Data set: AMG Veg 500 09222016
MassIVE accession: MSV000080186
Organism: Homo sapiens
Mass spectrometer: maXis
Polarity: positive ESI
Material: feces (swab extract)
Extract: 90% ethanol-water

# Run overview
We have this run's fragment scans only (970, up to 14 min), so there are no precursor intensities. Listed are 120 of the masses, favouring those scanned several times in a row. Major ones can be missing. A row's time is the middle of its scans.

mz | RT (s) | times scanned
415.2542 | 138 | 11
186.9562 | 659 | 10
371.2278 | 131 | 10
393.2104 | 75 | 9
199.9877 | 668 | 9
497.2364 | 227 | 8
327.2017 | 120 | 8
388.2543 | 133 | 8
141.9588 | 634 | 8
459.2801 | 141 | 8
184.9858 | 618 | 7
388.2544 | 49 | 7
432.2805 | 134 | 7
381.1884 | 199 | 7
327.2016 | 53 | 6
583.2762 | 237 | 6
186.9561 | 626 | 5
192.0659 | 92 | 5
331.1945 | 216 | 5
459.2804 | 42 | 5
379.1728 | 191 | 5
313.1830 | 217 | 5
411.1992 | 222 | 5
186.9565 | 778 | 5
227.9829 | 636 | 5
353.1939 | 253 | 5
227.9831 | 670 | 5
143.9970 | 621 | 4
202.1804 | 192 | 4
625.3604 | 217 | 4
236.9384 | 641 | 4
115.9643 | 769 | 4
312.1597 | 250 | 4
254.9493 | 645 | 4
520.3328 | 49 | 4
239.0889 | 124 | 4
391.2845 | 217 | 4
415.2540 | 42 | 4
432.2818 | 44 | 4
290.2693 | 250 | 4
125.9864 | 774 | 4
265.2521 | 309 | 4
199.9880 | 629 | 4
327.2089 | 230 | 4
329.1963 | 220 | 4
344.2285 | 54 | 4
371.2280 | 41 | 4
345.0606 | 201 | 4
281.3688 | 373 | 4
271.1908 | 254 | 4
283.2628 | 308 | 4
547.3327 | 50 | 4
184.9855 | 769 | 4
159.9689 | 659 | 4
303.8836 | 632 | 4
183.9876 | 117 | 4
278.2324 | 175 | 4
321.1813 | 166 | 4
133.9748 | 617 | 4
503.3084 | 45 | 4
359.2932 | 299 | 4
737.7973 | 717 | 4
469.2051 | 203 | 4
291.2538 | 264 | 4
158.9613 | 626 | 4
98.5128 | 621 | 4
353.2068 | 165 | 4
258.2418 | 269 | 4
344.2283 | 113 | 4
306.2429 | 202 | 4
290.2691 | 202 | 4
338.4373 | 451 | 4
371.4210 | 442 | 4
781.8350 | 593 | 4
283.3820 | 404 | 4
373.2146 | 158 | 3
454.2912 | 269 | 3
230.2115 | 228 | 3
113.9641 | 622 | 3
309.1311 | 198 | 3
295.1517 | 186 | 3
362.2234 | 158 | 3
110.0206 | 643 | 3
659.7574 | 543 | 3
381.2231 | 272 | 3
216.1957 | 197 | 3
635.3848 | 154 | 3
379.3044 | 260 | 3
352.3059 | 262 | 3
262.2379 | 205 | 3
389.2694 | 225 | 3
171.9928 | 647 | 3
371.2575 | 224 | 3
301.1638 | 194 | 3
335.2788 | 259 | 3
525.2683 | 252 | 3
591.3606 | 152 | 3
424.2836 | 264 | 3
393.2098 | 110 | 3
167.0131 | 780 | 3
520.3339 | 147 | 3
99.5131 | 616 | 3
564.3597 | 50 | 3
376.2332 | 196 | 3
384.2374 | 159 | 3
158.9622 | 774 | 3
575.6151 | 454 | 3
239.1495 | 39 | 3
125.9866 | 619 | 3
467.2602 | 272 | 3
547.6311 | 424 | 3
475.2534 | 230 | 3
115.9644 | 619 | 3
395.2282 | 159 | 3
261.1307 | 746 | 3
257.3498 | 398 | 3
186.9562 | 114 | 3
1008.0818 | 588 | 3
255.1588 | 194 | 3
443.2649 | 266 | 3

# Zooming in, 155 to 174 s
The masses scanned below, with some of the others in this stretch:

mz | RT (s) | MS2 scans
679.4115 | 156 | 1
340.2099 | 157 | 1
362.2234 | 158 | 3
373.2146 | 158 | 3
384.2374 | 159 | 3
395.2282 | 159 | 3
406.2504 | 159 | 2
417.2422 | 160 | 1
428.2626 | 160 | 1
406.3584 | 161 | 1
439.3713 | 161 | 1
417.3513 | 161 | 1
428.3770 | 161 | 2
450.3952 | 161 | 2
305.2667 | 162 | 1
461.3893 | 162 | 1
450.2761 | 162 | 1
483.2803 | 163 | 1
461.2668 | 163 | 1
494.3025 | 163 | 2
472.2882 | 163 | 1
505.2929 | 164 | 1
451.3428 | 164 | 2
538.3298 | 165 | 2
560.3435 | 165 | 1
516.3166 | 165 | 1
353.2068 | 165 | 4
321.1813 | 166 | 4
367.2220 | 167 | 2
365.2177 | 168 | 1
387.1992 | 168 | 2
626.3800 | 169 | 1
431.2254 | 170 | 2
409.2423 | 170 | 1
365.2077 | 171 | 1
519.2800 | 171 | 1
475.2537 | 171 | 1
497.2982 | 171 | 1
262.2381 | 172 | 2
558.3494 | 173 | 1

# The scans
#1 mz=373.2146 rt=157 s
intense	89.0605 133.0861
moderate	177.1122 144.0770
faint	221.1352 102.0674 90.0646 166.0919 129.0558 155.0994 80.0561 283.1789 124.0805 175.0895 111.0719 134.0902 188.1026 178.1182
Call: Likely magnesium adduct ion: MgC11H33N4O8+. Estimated probability 0.58.

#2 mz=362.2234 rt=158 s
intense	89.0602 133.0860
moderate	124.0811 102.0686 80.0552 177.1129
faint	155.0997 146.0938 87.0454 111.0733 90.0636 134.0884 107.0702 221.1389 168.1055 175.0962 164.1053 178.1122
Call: Low-mass fragments fit 133.0860 C6H13O3+, 89.0602 C4H9O2+. Possible markers: 133.0860 (polyethylene glycol unit), 89.0602 (polyethylene glycol unit).

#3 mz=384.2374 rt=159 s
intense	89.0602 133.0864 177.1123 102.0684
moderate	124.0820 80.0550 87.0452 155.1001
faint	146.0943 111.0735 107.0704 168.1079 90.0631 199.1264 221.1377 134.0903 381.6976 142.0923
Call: Low-mass fragments fit 133.0864 C6H13O3+, 89.0602 C4H9O2+. Possible markers: 133.0864 (polyethylene glycol unit), 89.0602 (polyethylene glycol unit). Tentative formulas, best first: C20H34NO6+ 0.44.

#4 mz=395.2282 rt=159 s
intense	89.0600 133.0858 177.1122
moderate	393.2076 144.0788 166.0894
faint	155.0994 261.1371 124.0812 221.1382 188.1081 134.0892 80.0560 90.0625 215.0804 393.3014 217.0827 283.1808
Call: Low-mass fragments fit 133.0858 C6H13O3+, 89.0600 C4H9O2+. Possible markers: 133.0858 (polyethylene glycol unit), 89.0600 (polyethylene glycol unit).

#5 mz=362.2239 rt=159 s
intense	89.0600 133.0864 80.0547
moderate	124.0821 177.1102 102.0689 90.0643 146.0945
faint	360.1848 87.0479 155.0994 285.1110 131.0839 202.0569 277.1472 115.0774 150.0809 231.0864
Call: Low-mass fragments fit 133.0864 C6H13O3+, 89.0600 C4H9O2+. Possible markers: 133.0864 (polyethylene glycol unit), 89.0600 (polyethylene glycol unit).

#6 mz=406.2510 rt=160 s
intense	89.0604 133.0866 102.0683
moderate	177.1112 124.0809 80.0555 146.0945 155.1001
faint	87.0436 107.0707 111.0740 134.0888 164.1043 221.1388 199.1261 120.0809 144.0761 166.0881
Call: Low-mass fragments fit 133.0866 C6H13O3+, 107.0707 C4H11O3+, 89.0604 C4H9O2+, 87.0436 C4H7O2+. Possible markers: 133.0866 (polyethylene glycol unit), 89.0604 (polyethylene glycol unit).

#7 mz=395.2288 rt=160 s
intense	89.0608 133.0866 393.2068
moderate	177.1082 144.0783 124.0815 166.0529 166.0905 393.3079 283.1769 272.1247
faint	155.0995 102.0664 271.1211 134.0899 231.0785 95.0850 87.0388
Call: Low-mass fragments fit 133.0866 C6H13O3+, 95.0850 C7H11+. Possible markers: 133.0866 (polyethylene glycol unit).

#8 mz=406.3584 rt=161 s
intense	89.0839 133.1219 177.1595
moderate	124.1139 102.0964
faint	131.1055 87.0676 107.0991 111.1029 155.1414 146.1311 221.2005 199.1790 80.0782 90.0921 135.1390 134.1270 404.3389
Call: Low-mass fragments fit 133.1219 C7H17O2+, 90.0921 C4H12NO+.

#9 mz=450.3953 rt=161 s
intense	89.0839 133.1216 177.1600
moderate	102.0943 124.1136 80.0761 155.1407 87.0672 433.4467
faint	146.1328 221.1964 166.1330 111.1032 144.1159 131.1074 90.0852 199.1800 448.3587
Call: Low-mass fragments fit 166.1330 C9H16N3+, 133.1216 C7H17O2+.

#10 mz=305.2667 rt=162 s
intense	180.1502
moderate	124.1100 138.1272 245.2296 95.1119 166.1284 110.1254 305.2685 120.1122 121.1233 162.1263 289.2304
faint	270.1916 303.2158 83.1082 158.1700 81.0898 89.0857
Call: Low-mass fragments fit 138.1272 C9H16N+, 120.1122 C4H14N3O+.

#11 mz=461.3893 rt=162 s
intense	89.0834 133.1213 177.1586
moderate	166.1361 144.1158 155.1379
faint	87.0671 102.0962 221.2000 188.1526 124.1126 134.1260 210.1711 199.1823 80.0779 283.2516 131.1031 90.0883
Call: Low-mass fragments fit 133.1213 C7H17O2+, 124.1126 C8H14N+.

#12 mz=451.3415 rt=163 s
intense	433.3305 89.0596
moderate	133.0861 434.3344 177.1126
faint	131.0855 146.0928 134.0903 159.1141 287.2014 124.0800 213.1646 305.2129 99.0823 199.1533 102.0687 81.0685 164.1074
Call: Ion formula probably C27H47O5+. Estimated probability 0.89.
Annotated peaks:
- 433.3305 = C27H45O4+ (H2O lost)
- 213.1646 = C16H21+
- 131.0855 = C10H11+

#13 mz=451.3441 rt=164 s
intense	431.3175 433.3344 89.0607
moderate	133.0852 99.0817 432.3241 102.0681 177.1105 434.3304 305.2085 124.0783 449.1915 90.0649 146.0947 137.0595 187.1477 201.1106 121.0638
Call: Ion formula probably C27H47O5+. A better scan would help confirm this.

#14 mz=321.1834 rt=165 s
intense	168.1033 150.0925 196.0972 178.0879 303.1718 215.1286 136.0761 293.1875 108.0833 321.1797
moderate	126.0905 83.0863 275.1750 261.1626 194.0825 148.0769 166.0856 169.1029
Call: Mass differences fit H2O to 303.1718, CO to 293.1875, C2H4O2 to 261.1626. Low-mass fragments fit 83.0863 C6H11+.

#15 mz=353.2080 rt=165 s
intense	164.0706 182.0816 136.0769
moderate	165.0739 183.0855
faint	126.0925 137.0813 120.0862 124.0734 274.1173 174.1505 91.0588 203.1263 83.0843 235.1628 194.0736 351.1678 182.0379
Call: Ion formula probably C18H29N2O5+. A better scan would help confirm this. Estimated probability 0.80.
Annotated peaks:
- 182.0816 = C9H12NO3+ (C9H17NO2 lost)
- 164.0706 = C9H10NO2+ (C9H19NO3 lost)
Ranked candidates for C18H28N2O5 [M+H]+:
- CC(C)(C)OC(=O)NC(C=CC(=O)OC1CCC1)CC1CCNC1=O (0.22)
- other (0.78)

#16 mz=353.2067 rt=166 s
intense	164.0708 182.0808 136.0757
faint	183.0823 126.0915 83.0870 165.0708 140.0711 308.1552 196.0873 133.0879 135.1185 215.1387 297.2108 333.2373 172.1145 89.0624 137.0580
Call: Ion formula probably C18H29N2O5+. Estimated probability 0.71.
Annotated peaks:
- 182.0808 = C9H12NO3+ (C9H17NO2 lost)
- 164.0708 = C9H10NO2+ (C9H19NO3 lost)
- 136.0757 = C8H10NO+
- 126.0915 = C7H12NO+

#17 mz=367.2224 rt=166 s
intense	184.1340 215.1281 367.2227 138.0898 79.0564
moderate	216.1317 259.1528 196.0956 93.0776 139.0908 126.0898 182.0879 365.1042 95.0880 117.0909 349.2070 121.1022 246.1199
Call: Low-mass fragments fit 117.0909 C6H13O2+.

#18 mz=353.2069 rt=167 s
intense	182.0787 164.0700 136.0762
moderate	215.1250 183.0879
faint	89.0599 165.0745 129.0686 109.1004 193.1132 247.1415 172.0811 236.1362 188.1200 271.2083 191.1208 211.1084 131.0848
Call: Ion formula probably C18H29N2O5+. Estimated probability 0.61.
Annotated peaks:
- 211.1084 = C10H15N2O3+ (C8H14O2 lost)
- 183.0879 = C9H13NO3+•
- 164.0700 = C9H10NO2+ (C9H19NO3 lost)
- 136.0762 = C8H10NO+
- 131.0848 = C10H11+
- 129.0686 = C10H9+
- 109.1004 = C8H13+

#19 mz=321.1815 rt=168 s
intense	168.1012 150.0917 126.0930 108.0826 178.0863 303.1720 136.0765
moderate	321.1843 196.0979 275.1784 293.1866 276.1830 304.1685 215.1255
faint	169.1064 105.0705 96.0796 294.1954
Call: Ion C17H25N2O4+, likely [M+H]+ of C17H24N2O4; structure open. A better scan would help confirm this. Estimated probability 0.80.
Annotated peaks:
- 293.1866 = C16H25N2O3+ (CO lost)
- 276.1830 = C16H24N2O2+•
- 178.0863 = C10H12NO2+ (C7H13NO2 lost)
- 168.1012 = C9H14NO2+ (C8H11NO2 lost)
- 150.0917 = C9H12NO+ (C8H13NO3 lost)
- 105.0705 = C8H9+

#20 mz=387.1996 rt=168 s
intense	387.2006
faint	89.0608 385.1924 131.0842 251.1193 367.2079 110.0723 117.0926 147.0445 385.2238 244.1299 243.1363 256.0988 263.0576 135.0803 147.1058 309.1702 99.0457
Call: Low-mass fragments fit 135.0803 C9H11O+.

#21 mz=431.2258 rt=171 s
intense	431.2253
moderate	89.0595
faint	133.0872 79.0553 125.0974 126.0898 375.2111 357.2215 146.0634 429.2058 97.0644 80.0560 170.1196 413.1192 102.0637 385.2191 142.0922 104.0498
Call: Mass differences fit CH2O2 to 385.2191. Low-mass fragments fit 104.0498 C7H6N+, 89.0595 C4H9O2+. Possible markers: 89.0595 (polyethylene glycol unit).

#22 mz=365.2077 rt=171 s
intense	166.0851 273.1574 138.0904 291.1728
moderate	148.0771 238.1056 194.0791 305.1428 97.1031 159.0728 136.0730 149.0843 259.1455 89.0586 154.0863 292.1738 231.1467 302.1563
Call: Low-mass fragments fit 154.0863 C8H12NO2+, 89.0586 C4H9O2+. Possible markers: 89.0586 (polyethylene glycol unit).

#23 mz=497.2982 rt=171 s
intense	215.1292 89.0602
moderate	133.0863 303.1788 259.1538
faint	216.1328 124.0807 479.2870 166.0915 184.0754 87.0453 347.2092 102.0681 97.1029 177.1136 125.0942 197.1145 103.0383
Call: Low-mass fragments fit 133.0863 C6H13O3+, 89.0602 C4H9O2+. Possible markers: 133.0863 (polyethylene glycol unit), 89.0602 (polyethylene glycol unit). Tentative formulas, best first: C24H41N4O7+ 0.11.

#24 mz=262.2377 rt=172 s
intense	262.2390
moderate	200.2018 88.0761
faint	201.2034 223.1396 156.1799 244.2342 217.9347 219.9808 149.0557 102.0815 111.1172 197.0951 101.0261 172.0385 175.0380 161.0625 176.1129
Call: Composition C14H32NO3+; not identified further. A better scan would help confirm this.

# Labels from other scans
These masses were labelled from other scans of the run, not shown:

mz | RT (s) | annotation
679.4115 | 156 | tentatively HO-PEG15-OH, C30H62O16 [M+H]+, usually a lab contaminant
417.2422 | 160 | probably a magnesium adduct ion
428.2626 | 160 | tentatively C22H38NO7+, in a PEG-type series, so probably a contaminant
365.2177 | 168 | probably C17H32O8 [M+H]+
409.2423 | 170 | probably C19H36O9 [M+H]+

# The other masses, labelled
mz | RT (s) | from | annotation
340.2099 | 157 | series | likely an ethoxylated polymer, one of a series 44.026 Da apart in neutral mass
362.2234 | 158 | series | likely an ethoxylated polymer, one of a series 44.026 Da apart in neutral mass
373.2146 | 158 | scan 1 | probably a magnesium adduct ion
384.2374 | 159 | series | likely an ethoxylated polymer, one of a series 44.026 Da apart in neutral mass
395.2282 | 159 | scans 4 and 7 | unassigned
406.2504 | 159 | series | likely an ethoxylated polymer, one of a series 44.026 Da apart in neutral mass
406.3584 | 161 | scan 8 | unassigned
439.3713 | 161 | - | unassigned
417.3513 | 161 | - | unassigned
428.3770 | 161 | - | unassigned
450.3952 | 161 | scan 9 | unassigned
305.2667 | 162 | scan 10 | unassigned
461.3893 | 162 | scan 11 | unassigned
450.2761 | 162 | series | likely an ethoxylated polymer, one of a series 44.026 Da apart in neutral mass
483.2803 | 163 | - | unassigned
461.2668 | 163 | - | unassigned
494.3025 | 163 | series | likely an ethoxylated polymer, one of a series 44.026 Da apart in neutral mass
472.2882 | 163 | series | likely an ethoxylated polymer, one of a series 44.026 Da apart in neutral mass
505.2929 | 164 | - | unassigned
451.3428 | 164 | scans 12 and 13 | tentatively C27H47O5+
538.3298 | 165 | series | likely an ethoxylated polymer, one of a series 44.026 Da apart in neutral mass
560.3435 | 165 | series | likely an ethoxylated polymer, one of a series 44.026 Da apart in neutral mass
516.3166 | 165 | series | likely an ethoxylated polymer, one of a series 44.026 Da apart in neutral mass
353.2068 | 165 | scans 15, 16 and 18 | tentatively C18H29N2O5+
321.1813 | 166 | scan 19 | probably C17H24N2O4 [M+H]+
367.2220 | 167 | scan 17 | unassigned
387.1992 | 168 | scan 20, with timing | probably [M+Na]+ of the molecule that gives 365.2177 (C17H32O8)
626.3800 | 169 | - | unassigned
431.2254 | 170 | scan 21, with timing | probably [M+Na]+ of the molecule that gives 409.2423 (C19H36O9)
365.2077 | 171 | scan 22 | unassigned
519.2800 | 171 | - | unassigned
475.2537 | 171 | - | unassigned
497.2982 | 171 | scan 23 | unassigned
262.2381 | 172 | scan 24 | probably C14H32NO3+
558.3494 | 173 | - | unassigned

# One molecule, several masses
- At 168 s, 2 masses probably come from one molecule, C17H32O8: 365.2177 [M+H]+ and 387.1992 [M+Na]+.
- At 170 s, 2 masses probably come from one molecule, C19H36O9: 409.2423 [M+H]+ and 431.2254 [M+Na]+.